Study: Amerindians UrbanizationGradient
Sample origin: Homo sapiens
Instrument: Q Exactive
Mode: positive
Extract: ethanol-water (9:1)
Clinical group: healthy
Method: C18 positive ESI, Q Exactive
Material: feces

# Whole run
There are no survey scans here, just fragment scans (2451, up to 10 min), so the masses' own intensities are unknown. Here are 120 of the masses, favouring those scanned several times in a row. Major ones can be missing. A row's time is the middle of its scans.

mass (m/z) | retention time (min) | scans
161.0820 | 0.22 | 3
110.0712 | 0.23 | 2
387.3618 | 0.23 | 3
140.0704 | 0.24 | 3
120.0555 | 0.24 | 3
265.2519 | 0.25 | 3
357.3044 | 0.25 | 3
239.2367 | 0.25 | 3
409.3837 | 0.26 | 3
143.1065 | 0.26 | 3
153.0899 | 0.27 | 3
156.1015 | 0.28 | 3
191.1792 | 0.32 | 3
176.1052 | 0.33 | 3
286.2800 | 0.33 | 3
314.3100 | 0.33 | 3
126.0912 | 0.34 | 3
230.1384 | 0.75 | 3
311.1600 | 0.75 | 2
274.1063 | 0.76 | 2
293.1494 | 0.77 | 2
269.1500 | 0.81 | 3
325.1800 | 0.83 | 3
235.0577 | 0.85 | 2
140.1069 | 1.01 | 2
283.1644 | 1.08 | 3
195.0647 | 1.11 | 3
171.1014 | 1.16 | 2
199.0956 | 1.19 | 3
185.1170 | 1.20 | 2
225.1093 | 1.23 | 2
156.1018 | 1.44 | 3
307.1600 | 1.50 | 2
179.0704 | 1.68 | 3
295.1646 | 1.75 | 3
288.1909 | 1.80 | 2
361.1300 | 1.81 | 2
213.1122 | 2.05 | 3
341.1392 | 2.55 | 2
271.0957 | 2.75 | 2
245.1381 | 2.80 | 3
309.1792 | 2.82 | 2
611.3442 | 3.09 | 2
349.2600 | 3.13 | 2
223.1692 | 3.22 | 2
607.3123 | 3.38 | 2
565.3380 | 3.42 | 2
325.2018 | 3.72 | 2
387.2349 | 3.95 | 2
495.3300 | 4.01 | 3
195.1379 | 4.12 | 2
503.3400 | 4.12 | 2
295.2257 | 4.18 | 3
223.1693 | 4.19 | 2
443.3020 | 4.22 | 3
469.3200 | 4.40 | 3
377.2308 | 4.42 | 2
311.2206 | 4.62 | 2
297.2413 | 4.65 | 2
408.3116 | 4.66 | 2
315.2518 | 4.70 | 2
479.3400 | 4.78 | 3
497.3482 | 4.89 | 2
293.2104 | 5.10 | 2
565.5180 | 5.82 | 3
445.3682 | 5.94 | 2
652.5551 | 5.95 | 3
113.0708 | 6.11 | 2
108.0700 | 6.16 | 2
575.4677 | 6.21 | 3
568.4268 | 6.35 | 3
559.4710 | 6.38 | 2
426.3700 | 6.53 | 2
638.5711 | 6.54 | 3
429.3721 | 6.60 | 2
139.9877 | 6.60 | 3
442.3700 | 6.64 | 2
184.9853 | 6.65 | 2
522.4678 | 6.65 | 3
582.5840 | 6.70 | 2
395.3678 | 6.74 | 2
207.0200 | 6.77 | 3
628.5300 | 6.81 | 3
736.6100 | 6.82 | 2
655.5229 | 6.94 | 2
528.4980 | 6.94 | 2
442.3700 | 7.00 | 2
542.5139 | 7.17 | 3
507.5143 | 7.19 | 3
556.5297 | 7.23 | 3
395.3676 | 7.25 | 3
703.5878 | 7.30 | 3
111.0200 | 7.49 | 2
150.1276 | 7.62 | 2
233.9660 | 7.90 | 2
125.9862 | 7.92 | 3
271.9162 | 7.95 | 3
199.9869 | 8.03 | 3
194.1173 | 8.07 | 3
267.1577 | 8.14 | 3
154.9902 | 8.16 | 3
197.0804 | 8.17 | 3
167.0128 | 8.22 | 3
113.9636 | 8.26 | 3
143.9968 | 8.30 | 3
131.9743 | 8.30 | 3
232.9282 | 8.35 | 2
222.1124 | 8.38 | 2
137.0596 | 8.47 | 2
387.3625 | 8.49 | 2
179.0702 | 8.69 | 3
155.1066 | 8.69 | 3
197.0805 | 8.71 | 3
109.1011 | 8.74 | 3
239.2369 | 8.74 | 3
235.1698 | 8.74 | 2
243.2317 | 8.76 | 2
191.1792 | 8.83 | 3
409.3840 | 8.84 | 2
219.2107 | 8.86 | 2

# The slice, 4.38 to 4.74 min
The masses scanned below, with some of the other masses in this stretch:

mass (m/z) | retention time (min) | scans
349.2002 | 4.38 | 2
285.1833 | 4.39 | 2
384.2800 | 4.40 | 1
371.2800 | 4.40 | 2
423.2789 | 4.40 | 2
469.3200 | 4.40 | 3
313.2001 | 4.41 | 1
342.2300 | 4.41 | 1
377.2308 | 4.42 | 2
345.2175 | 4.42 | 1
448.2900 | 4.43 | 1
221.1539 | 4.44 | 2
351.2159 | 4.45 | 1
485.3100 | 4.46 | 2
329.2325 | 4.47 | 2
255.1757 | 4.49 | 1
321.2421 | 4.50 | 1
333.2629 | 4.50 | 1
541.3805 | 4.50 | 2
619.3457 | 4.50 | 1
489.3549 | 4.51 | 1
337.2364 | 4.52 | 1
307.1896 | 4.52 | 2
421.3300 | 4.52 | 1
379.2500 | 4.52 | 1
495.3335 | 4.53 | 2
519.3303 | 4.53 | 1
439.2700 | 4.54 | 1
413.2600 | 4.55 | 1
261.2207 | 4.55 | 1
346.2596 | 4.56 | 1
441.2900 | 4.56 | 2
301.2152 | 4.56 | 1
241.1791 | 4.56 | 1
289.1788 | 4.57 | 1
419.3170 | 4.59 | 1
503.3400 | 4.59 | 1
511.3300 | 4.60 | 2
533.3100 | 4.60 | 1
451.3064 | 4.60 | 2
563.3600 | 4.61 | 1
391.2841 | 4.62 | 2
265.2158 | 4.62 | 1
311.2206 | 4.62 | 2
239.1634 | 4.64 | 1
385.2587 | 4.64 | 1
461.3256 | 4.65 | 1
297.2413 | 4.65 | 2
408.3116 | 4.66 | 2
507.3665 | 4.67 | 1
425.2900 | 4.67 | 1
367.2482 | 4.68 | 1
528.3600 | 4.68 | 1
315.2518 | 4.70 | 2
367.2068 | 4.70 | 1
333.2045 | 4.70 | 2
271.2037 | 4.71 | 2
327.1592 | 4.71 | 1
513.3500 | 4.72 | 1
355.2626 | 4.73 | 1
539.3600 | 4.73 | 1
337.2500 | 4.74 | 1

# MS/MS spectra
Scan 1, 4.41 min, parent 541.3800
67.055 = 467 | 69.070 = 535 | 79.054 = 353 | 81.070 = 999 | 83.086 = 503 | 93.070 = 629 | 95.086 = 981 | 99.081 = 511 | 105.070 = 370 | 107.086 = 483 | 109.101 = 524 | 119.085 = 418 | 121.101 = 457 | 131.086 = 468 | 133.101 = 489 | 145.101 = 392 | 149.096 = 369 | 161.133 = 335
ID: Low-mass fragments fit 161.133 C12H17+, 145.101 C11H13+, 131.086 C10H11+, 119.085 C9H11+, 109.101 C8H13+, 107.086 C8H11+, 105.070 C8H9+, 95.086 C7H11+, 93.070 C7H9+, 83.086 C6H11+, 81.070 C6H9+, 79.054 C6H7+, 69.070 C5H9+, 67.055 C5H7+.

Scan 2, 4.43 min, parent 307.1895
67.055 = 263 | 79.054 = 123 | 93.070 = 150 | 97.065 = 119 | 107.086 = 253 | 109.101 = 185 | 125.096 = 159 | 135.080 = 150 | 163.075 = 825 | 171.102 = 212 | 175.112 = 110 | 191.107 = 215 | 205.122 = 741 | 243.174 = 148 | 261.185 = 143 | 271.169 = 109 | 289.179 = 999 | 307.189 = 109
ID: Ion formula C18H27O4+; adduct and structure open.
Fragment ions:
- 307.189: precursor
- 289.179: C18H25O3+ loss of H2O
- 271.169: C18H23O2+ loss of 2 H2O
- 261.185: C17H25O2+ loss of CH2O2
- 243.174: C17H23O+ loss of CH2O2 + H2O
- 205.122: C13H17O2+ loss of C5H10O2
- 191.107: C12H15O2+ loss of C6H12O2
- 175.112: C12H15O+ loss of C6H12O3
- 171.102: C9H15O3+ loss of C9H12O
- 163.075: C10H11O2+ loss of C8H16O2
- 135.080: C9H11O+ loss of C9H16O3
- 125.096: C8H13O+ loss of C10H14O3
- 109.101: C8H13+ loss of C10H14O4
- 107.086: C8H11+
- 97.065: C6H9O+
- 93.070: C7H9+
- 79.054: C6H7+
- 67.055: C5H7+

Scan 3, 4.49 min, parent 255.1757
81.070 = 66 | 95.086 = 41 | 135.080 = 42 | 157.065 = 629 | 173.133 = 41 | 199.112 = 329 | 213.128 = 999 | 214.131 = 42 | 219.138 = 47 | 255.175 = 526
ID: C18H23O+; most likely C18H22O as [M+H]+. No structure assigned.
Fragment ions:
- 255.175: precursor
- 213.128: C15H17O+ loss of C3H6
- 199.112: C14H15O+ loss of C4H8
- 173.133: C13H17+ loss of C5H6O
- 157.065: C11H9O+ loss of C7H14
- 135.080: C9H11O+ loss of C9H12
- 95.086: C7H11+ loss of C11H12O
- 81.070: C6H9+ loss of C12H14O

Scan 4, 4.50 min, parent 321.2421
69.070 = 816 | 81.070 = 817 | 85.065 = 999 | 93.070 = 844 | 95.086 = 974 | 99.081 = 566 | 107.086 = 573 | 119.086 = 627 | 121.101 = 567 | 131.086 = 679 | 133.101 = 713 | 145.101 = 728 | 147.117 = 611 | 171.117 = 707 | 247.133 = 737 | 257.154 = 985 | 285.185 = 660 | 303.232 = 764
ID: C20H33O3+; most likely C20H32O3 as [M+H]+. No structure assigned.
Fragment ions:
- 303.232: C20H31O2+ loss of H2O
- 171.117: C13H15+
- 147.117: C11H15+ loss of C9H18O3
- 145.101: C11H13+ loss of C9H20O3
- 131.086: C10H11+ loss of C10H22O3
- 119.086: C9H11+
- 107.086: C8H11+
- 99.081: C6H11O+
- 95.086: C7H11+
- 93.070: C7H9+
- 85.065: C5H9O+
- 81.070: C6H9+
- 69.070: C5H9+

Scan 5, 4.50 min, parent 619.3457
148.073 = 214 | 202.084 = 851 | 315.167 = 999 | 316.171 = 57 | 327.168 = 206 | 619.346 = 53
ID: [M+Na]+ of C33H48N4O6, probably Stercobilinogen, CCC1C(=O)NC(Cc2[nH]c(Cc3[nH]c(CC4NC(=O)C(C)C4CC)c(C)c3CCC(=O)O)c(CCC(=O)O)c2C)C1C.
Fragment ions:
- 619.346: precursor
- 202.084: C10H13NNaO2+
- 148.073: C7H11NNaO+
Chance of each structure for C33H48N4O6 [M+Na]+:
- Stercobilinogen, CCC1C(=O)NC(Cc2[nH]c(Cc3[nH]c(CC4NC(=O)C(C)C4CC)c(C)c3CCC(=O)O)c(CCC(=O)O)c2C)C1C (77%)
- other (23%)

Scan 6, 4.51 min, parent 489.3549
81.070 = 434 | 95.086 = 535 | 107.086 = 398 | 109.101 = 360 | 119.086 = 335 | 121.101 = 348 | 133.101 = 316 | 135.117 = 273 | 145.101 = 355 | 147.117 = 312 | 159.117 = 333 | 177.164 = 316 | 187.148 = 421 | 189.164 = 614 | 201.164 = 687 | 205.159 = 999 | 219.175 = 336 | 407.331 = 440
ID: [M+H]+ of C30H48O5: euscaphic acid, CC1CCC2(C(=O)O)CCC3(C)C(=CCC4C5(C)CC(O)C(O)C(C)(C)C5CCC43C)C2C1(C)O, or an isomer much like it.
Fragment ions:
- 407.331: C29H43O+
- 219.175: C15H23O+
- 205.159: C14H21O+
- 201.164: C15H21+
- 189.164: C14H21+
- 187.148: C14H19+
- 177.164: C13H21+
- 159.117: C12H15+
- 147.117: C11H15+
- 145.101: C11H13+
- 119.086: C9H11+
- 109.101: C8H13+
- 107.086: C8H11+
- 95.086: C7H11+
- 81.070: C6H9+
Chance of each structure for C30H48O5 [M+H]+:
- euscaphic acid, CC1CCC2(C(=O)O)CCC3(C)C(=CCC4C5(C)CC(O)C(O)C(C)(C)C5CCC43C)C2C1(C)O (48%)
- arjunic acid, CC1(C)CCC2(C(=O)O)CCC3(C)C(=CCC4C5(C)CC(O)C(O)C(C)(C)C5CCC43C)C2C1O (7%)
- CC(C(=O)O)C1(O)CCC2C3=CCC4C5(C)CC(O)C(O)C(C)(C)C5CCC4(C)C3(C)CCC21C (4%)
- CC1(C)CCC2(C(=O)O)CCC3(C)C(=CCC4C5(C)CC(O)C(O)C(C)(C)C5CCC43C)C2(O)C1 (4%)
- other (37%)

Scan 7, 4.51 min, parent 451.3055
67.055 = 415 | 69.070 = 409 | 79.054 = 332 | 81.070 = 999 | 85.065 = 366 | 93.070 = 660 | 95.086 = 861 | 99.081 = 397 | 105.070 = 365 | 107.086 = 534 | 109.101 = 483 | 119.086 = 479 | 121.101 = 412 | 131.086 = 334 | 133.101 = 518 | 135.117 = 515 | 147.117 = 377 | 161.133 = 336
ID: C26H43O6+; most likely C26H42O6 as [M+H]+. No structure assigned.
Fragment ions:
- 161.133: C12H17+
- 147.117: C11H15+
- 131.086: C10H11+
- 119.086: C9H11+
- 109.101: C8H13+
- 107.086: C8H11+
- 105.070: C8H9+
- 99.081: C6H11O+
- 95.086: C7H11+
- 93.070: C7H9+
- 85.065: C5H9O+
- 81.070: C6H9+
- 79.054: C6H7+
- 69.070: C5H9+
- 67.055: C5H7+

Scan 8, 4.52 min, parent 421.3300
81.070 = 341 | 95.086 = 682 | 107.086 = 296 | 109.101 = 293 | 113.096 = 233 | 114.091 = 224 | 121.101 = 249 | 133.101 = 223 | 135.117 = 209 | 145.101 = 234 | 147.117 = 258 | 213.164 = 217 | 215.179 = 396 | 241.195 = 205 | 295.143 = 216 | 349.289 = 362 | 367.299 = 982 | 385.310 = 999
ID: Ion formula C26H45O4+; adduct and structure open. Likely class: Steroids and steroid derivatives.
Fragment ions:
- 385.310: C26H41O2+ loss of 2 H2O
- 367.299: C26H39O+ loss of 3 H2O
- 349.289: C26H37+
- 215.179: C16H23+
- 213.164: C16H21+
- 147.117: C11H15+
- 145.101: C11H13+
- 113.096: C7H13O+
- 109.101: C8H13+
- 107.086: C8H11+
- 95.086: C7H11+
- 81.070: C6H9+

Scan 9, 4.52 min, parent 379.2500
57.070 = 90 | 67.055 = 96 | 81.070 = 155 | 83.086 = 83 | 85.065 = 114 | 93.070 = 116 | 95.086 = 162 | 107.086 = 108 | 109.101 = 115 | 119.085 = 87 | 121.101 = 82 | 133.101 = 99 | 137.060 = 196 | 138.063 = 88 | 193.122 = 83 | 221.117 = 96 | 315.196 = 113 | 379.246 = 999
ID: Ion formula probably C22H35O5+.
Fragment ions:
- 379.246: precursor
- 315.196: C20H27O3+
- 221.117: C13H17O3+ loss of C9H18O2
- 193.122: C12H17O2+ loss of C10H18O3
- 137.060: C8H9O2+
- 119.085: C9H11+
- 109.101: C8H13+
- 107.086: C8H11+
- 95.086: C7H11+
- 93.070: C7H9+
- 85.065: C5H9O+
- 83.086: C6H11+
- 81.070: C6H9+
- 67.055: C5H7+
- 57.070: C4H9+

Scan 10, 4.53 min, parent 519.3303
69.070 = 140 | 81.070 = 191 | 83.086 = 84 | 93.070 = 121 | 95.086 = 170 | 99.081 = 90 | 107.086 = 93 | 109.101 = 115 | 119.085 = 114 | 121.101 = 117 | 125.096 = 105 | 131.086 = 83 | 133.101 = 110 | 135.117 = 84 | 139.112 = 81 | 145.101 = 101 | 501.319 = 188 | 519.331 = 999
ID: C30H47O7+; most likely C30H46O7 as [M+H]+. No structure assigned.
Fragment ions:
- 519.331: precursor
- 501.319: C30H45O6+ loss of H2O
- 145.101: C11H13+
- 139.112: C9H15O+
- 131.086: C10H11+
- 125.096: C8H13O+
- 119.085: C9H11+
- 109.101: C8H13+
- 107.086: C8H11+
- 99.081: C6H11O+
- 95.086: C7H11+
- 93.070: C7H9+
- 83.086: C6H11+
- 81.070: C6H9+
- 69.070: C5H9+
Chance of each structure for C30H46O7 [M+H]+:
- Cucurbitacin F, CC(C)(O)C=CC(=O)C(C)(O)C1C(O)CC2(C)C3CC=C4C(CC(O)C(O)C4(C)C)C3(C)C(=O)CC12C (41%)
- other (59%)

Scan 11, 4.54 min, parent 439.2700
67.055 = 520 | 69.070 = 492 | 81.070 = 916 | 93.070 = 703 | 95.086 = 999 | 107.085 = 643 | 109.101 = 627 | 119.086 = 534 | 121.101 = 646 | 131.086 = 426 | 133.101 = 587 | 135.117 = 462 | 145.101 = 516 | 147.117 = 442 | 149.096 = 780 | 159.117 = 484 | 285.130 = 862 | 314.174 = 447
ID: Ion formula probably C24H39O7+.
Fragment ions:
- 314.174: C16H26O6+•
- 159.117: C12H15+
- 149.096: C10H13O+
- 147.117: C11H15+
- 145.101: C11H13+
- 131.086: C10H11+
- 119.086: C9H11+
- 109.101: C8H13+
- 107.085: C8H11+
- 95.086: C7H11+
- 93.070: C7H9+
- 81.070: C6H9+
- 69.070: C5H9+
- 67.055: C5H7+

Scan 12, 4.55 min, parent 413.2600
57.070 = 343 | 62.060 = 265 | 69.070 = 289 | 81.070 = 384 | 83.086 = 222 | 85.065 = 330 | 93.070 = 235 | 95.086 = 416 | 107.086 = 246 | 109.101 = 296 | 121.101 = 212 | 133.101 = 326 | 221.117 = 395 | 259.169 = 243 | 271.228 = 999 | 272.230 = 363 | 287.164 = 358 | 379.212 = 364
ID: Low-mass fragments fit 109.101 C8H13+, 107.086 C8H11+, 95.086 C7H11+, 93.070 C7H9+, 83.086 C6H11+, 81.070 C6H9+, 69.070 C5H9+, 62.060 C2H8NO+, 57.070 C4H9+.

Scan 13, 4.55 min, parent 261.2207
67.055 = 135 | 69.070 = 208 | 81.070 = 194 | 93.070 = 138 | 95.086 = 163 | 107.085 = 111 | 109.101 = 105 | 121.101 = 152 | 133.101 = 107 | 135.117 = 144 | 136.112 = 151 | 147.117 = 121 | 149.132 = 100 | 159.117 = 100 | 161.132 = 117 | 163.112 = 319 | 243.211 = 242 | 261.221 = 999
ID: Ion formula C18H29O+; adduct and structure open.
Fragment ions:
- 261.221: precursor
- 243.211: C18H27+ loss of H2O
- 163.112: C11H15O+ loss of C7H14
- 161.132: C12H17+ loss of C6H12O
- 159.117: C12H15+ loss of C6H14O
- 149.132: C11H17+ loss of C7H12O
- 147.117: C11H15+ loss of C7H14O
- 109.101: C8H13+ loss of C10H16O
- 107.085: C8H11+ loss of C10H18O
- 95.086: C7H11+ loss of C11H18O
- 93.070: C7H9+ loss of C11H20O
- 81.070: C6H9+ loss of C12H20O
- 69.070: C5H9+ loss of C13H20O
- 67.055: C5H7+ loss of C13H22O

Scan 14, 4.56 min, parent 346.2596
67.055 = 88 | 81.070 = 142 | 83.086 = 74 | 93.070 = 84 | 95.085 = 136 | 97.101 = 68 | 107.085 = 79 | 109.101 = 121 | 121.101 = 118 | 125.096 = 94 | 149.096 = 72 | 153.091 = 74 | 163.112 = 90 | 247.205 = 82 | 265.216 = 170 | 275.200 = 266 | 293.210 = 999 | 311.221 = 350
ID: C18H36NO5+; most likely C18H32O5 as [M+NH4]+. No structure assigned. Likely class: Fatty Acyls.
Fragment ions:
- 311.221: C18H31O4+ loss of H2O + NH3
- 293.210: C18H29O3+ loss of 2 H2O + NH3
- 275.200: C18H27O2+
- 265.216: C17H29O2+
- 247.205: C17H27O+
- 163.112: C11H15O+
- 153.091: C9H13O2+
- 149.096: C10H13O+
- 125.096: C8H13O+
- 109.101: C8H13+
- 107.085: C8H11+
- 97.101: C7H13+
- 95.085: C7H11+
- 93.070: C7H9+
- 83.086: C6H11+
- 81.070: C6H9+
- 67.055: C5H7+

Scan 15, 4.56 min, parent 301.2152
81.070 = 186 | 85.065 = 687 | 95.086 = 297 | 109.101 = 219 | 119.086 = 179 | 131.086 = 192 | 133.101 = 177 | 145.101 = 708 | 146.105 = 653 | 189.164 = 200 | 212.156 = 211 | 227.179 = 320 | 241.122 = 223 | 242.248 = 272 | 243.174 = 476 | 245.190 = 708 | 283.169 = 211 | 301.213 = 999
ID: Ranked ion formulas (unconfirmed): C20H29O2+, score 0.80. Assuming C20H29O2+: fragment formulas: 245.190 C17H25O+, 243.174 C17H23O+, 227.179 C17H23+, 189.164 C14H21+, 145.101 C11H13+, 131.086 C10H11+, 119.086 C9H11+, 109.101 C8H13+, 95.086 C7H11+, 85.065 C5H9O+, 81.070 C6H9+.

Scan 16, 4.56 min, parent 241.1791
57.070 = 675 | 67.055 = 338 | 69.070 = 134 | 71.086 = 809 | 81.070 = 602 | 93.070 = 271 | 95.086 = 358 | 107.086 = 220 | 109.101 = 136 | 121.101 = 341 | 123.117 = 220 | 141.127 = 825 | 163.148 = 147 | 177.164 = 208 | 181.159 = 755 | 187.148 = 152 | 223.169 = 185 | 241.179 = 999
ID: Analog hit: 8-hydroxy-8-(3-octyloxiran-2-yl)octanoic acid | CCCCCCCCC1OC1C(O)CCCCCCC(=O)O | [M+H-H2O]+ | delta -56.0626 | -C4H8. Ion formula C14H25O3+. The scaffold is a hypothesis.
Fragment ions:
- 241.179: precursor
- 223.169: C14H23O2+ loss of H2O
- 187.148: C14H19+ loss of 3 H2O
- 177.164: C13H21+ loss of CH2O2 + H2O
- 141.127: C9H17O+ loss of C5H8O2
- 123.117: C9H15+ loss of C5H10O3
- 109.101: C8H13+ loss of C6H12O3
- 107.086: C8H11+ loss of C6H14O3
- 95.086: C7H11+ loss of C7H14O3
- 93.070: C7H9+ loss of C7H16O3
- 81.070: C6H9+ loss of C8H16O3
- 71.086: C5H11+ loss of C9H14O3
- 69.070: C5H9+ loss of C9H16O3
- 67.055: C5H7+ loss of C9H18O3
- 57.070: C4H9+ loss of C10H16O3

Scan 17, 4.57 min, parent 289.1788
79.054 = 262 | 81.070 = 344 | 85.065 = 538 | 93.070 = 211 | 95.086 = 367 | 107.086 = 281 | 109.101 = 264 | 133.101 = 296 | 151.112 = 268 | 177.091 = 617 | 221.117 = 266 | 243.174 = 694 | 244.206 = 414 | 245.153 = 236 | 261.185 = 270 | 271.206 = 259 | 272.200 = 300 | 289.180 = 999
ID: Ion formula C18H25O3+; adduct and structure open.
Fragment ions:
- 289.180: precursor
- 261.185: C17H25O2+ loss of CO
- 245.153: C16H21O2+ loss of C2H4O
- 243.174: C17H23O+ loss of CH2O2
- 221.117: C13H17O3+ loss of C5H8
- 177.091: C11H13O2+ loss of C7H12O
- 151.112: C10H15O+ loss of C8H10O2
- 109.101: C8H13+ loss of C10H12O3
- 107.086: C8H11+ loss of C10H14O3
- 95.086: C7H11+ loss of C11H14O3
- 93.070: C7H9+ loss of C11H16O3
- 85.065: C5H9O+
- 81.070: C6H9+
- 79.054: C6H7+

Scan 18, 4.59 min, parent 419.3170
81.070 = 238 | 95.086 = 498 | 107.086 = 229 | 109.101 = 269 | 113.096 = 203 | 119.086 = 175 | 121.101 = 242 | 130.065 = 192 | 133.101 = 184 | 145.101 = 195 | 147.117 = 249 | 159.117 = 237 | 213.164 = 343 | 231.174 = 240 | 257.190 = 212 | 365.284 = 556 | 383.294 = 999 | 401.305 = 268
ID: Ion formula C26H43O4+; adduct and structure open.
Fragment ions:
- 401.305: C26H41O3+ loss of H2O
- 383.294: C26H39O2+ loss of 2 H2O
- 365.284: C26H37O+ loss of 3 H2O
- 257.190: C18H25O+ loss of C8H18O3
- 231.174: C16H23O+ loss of C10H20O3
- 213.164: C16H21+
- 159.117: C12H15+
- 147.117: C11H15+
- 145.101: C11H13+
- 119.086: C9H11+
- 113.096: C7H13O+
- 109.101: C8H13+
- 107.086: C8H11+
- 95.086: C7H11+
- 81.070: C6H9+

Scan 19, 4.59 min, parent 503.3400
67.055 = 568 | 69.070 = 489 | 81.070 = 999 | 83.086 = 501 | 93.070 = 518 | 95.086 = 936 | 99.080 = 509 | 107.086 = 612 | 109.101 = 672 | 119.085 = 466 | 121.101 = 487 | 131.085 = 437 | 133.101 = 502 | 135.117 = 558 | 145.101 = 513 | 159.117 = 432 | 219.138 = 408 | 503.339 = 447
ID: Ion formula C30H47O6+; adduct and structure open.
Fragment ions:
- 503.339: precursor
- 219.138: C14H19O2+
- 159.117: C12H15+
- 145.101: C11H13+
- 131.085: C10H11+
- 119.085: C9H11+
- 109.101: C8H13+
- 107.086: C8H11+
- 99.080: C6H11O+
- 95.086: C7H11+
- 93.070: C7H9+
- 83.086: C6H11+
- 81.070: C6H9+
- 69.070: C5H9+
- 67.055: C5H7+

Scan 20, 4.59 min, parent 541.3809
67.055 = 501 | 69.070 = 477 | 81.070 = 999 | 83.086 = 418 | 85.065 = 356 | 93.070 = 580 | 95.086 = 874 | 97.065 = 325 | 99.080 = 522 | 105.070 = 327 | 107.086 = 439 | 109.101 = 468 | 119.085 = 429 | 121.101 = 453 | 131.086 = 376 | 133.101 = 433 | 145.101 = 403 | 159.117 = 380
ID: Low-mass fragments fit 159.117 C12H15+, 145.101 C11H13+, 131.086 C10H11+, 119.085 C9H11+, 109.101 C8H13+, 107.086 C8H11+, 105.070 C8H9+, 95.086 C7H11+, 93.070 C7H9+, 83.086 C6H11+, 81.070 C6H9+, 69.070 C5H9+, 67.055 C5H7+.

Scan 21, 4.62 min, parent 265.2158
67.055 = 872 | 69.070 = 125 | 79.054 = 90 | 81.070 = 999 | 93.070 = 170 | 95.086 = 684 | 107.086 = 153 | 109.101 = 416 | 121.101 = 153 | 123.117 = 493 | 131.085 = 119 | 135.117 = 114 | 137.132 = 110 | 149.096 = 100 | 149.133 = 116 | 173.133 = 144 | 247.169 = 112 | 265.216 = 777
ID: Ion formula C17H29O2+; adduct and structure open.
Fragment ions:
- 265.216: precursor
- 149.133: C11H17+ loss of C6H12O2
- 149.096: C10H13O+ loss of C7H16O
- 137.132: C10H17+ loss of C7H12O2
- 131.085: C10H11+
- 123.117: C9H15+ loss of C8H14O2
- 109.101: C8H13+ loss of C9H16O2
- 107.086: C8H11+ loss of C9H18O2
- 95.086: C7H11+ loss of C10H18O2
- 93.070: C7H9+ loss of C10H20O2
- 81.070: C6H9+ loss of C11H20O2
- 79.054: C6H7+ loss of C11H22O2
- 69.070: C5H9+ loss of C12H20O2
- 67.055: C5H7+ loss of C12H22O2

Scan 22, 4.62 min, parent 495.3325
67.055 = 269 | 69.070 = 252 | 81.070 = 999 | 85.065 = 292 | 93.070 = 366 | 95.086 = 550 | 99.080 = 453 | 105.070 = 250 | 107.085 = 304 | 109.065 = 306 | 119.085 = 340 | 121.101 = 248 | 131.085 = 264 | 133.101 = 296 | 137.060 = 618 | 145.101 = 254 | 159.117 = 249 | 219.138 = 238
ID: Ion formula C28H47O7+; adduct and structure open.
Fragment ions:
- 219.138: C14H19O2+
- 159.117: C12H15+
- 145.101: C11H13+
- 137.060: C8H9O2+
- 131.085: C10H11+
- 119.085: C9H11+
- 109.065: C7H9O+
- 107.085: C8H11+
- 105.070: C8H9+
- 99.080: C6H11O+
- 95.086: C7H11+
- 93.070: C7H9+
- 85.065: C5H9O+
- 81.070: C6H9+
- 69.070: C5H9+
- 67.055: C5H7+
Chance of each structure for C28H46O7 [M+H]+:
- Pladienolide A, CCC(O)C(C)C1OC1CC(C)C=CC=C(C)C1OC(=O)CC(O)CCC(C)(O)C(O)C=CC1C (10%)
- CCC(O)C(C)C1OC1CC(C)C=CC=CC1OC(=O)C(C)C(O)CCC(C)(O)C(O)C=CC1C (7%)
- CCC(O)C(C)C1OC1CC(C)(O)C=CC=C(C)C1OC(=O)CC(O)CCC(C)(O)CC=CC1C (4%)
- CCC(O)C(C)C1OC1CC(C)C=CC=C(C)C1OC(=O)CC(O)CCC(C)(O)CCC(=O)C1C (3%)
- other (76%)

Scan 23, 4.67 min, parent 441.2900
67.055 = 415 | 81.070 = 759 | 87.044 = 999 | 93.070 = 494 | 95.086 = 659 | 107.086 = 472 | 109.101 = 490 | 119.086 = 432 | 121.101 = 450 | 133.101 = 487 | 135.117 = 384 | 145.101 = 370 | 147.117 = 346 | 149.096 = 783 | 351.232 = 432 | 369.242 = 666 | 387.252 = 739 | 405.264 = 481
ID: Low-mass fragments fit 147.117 C11H15+, 145.101 C11H13+, 119.086 C9H11+, 109.101 C8H13+, 107.086 C8H11+, 95.086 C7H11+, 93.070 C7H9+, 87.044 C4H7O2+, 81.070 C6H9+, 67.055 C5H7+.

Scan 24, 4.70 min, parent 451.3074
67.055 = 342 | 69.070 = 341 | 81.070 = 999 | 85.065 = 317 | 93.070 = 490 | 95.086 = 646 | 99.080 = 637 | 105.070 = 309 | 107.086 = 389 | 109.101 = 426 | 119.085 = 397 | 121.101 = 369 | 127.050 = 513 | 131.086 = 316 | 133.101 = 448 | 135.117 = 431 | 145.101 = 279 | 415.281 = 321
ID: C26H43O6+; most likely C26H42O6 as [M+H]+. No structure assigned.
Fragment ions:
- 145.101: C11H13+
- 131.086: C10H11+
- 119.085: C9H11+
- 109.101: C8H13+
- 107.086: C8H11+
- 105.070: C8H9+
- 99.080: C6H11O+
- 95.086: C7H11+
- 93.070: C7H9+
- 85.065: C5H9O+
- 81.070: C6H9+
- 69.070: C5H9+
- 67.055: C5H7+

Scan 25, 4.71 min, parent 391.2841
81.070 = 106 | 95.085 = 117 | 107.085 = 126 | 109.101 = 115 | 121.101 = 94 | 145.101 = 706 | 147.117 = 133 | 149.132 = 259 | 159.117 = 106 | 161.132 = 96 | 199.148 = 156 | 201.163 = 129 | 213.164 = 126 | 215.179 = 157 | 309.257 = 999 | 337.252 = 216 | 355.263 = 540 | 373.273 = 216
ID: [M+H]+, C24H38O4, CC(CCC(=O)O)C1CCC2C3CCC4CC(O)CCC4(C)C3CC(=O)C12C, 12-Ketolithocholic acid [level 2].
Fragment ions:
- 373.273: C24H37O3+ loss of H2O
- 355.263: C24H35O2+ loss of 2 H2O
- 337.252: C24H33O+ loss of 3 H2O
- 309.257: C23H33+
- 215.179: C16H23+ loss of C8H16O4
- 213.164: C16H21+ loss of C8H18O4
- 201.163: C15H21+ loss of C9H18O4
- 199.148: C15H19+ loss of C9H20O4
- 161.132: C12H17+
- 159.117: C12H15+
- 149.132: C11H17+
- 147.117: C11H15+
- 145.101: C11H13+
- 109.101: C8H13+
- 107.085: C8H11+
- 95.085: C7H11+
- 81.070: C6H9+

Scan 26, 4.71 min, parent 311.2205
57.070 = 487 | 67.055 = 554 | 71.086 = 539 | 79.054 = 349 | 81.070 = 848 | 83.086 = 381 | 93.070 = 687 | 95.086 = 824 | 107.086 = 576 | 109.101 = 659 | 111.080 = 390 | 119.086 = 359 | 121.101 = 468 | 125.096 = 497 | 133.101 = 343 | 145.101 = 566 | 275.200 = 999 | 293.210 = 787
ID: Elutes with scan 14, and together they fit one molecule, C18H32O5, as [M+NH4]+ there and [M+H-H2O]+ here. That would make the ion C18H31O4+.
Fragment ions:
- 293.210: C18H29O3+ loss of H2O
- 275.200: C18H27O2+ loss of 2 H2O
- 145.101: C11H13+
- 125.096: C8H13O+ loss of C10H18O3
- 119.086: C9H11+ loss of C9H20O4
- 111.080: C7H11O+
- 109.101: C8H13+
- 107.086: C8H11+
- 95.086: C7H11+
- 93.070: C7H9+
- 83.086: C6H11+
- 81.070: C6H9+
- 79.054: C6H7+
- 71.086: C5H11+
- 67.055: C5H7+
- 57.070: C4H9+

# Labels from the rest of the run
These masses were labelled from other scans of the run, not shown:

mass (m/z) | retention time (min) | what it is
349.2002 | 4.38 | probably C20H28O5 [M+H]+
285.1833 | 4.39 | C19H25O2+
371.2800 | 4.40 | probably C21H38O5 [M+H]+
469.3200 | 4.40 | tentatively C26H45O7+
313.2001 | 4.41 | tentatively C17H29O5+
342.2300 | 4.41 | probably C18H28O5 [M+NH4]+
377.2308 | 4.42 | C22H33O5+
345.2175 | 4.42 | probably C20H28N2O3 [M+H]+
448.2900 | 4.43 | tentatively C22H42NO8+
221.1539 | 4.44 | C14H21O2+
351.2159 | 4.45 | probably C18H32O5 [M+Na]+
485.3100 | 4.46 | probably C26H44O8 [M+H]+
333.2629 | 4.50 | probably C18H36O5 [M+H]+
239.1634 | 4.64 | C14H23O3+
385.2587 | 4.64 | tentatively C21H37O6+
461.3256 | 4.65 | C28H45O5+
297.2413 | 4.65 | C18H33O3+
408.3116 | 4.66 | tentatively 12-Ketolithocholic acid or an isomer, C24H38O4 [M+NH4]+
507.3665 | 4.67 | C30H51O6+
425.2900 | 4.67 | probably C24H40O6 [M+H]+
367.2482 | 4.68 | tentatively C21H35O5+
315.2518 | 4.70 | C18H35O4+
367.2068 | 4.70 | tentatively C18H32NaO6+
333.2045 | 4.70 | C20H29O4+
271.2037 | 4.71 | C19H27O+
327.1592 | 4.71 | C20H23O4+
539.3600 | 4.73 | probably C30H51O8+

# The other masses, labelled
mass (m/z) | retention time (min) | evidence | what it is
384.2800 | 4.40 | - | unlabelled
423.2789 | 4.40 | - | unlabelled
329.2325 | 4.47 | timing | probably [M+H]+ of the molecule that gives 351.2159 (C18H32O5)
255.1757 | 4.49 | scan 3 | probably C18H22O [M+H]+
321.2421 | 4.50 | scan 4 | probably C20H32O3 [M+H]+
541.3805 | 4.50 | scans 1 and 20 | unlabelled
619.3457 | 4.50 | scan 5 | likely Stercobilinogen, C33H48N4O6 [M+Na]+
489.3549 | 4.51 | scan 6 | euscaphic acid or an isomer, C30H48O5 [M+H]+
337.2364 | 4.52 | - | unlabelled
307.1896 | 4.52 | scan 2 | C18H27O4+
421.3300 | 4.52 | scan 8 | C26H45O4+
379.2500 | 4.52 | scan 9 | tentatively C22H35O5+
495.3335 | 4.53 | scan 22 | C28H47O7+
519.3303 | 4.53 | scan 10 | probably C30H46O7 [M+H]+
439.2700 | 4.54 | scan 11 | tentatively C24H39O7+
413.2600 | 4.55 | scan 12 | unlabelled
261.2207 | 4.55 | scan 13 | C18H29O+
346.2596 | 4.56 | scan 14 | probably C18H32O5 [M+NH4]+
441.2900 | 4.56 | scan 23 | unlabelled
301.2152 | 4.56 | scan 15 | unlabelled
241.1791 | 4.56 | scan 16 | C14H25O3+
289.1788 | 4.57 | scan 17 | C18H25O3+
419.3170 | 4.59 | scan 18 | C26H43O4+
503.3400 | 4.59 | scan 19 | C30H47O6+
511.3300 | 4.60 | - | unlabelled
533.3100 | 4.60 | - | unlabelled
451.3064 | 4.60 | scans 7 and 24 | probably C26H42O6 [M+H]+
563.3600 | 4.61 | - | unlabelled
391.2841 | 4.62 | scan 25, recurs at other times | putatively 12-Ketolithocholic acid, C24H38O4 [M+H]+ (perhaps background, or a peak's tail)
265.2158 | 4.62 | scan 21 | C17H29O2+
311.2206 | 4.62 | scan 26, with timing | probably [M+H-H2O]+ of the molecule that gives 346.2596 (C18H32O5)
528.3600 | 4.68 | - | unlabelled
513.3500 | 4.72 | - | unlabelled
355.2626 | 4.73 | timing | probably [M+H-2H2O]+ of the molecule that gives 408.3116 (tentatively 12-Ketolithocholic acid or an isomer)
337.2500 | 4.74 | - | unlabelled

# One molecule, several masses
- At 4.45 min, 2 masses probably come from one molecule, C18H32O5: 351.2159 [M+Na]+ and 329.2325 [M+H]+.
- At 4.56 min, 2 masses probably come from one molecule, C18H32O5: 346.2596 [M+NH4]+ and 311.2206 [M+H-H2O]+.
- At 4.66 min, 2 masses probably come from one molecule, tentatively 12-Ketolithocholic acid or an isomer (C24H38O4): 408.3116 [M+NH4]+ and 355.2626 [M+H-2H2O]+.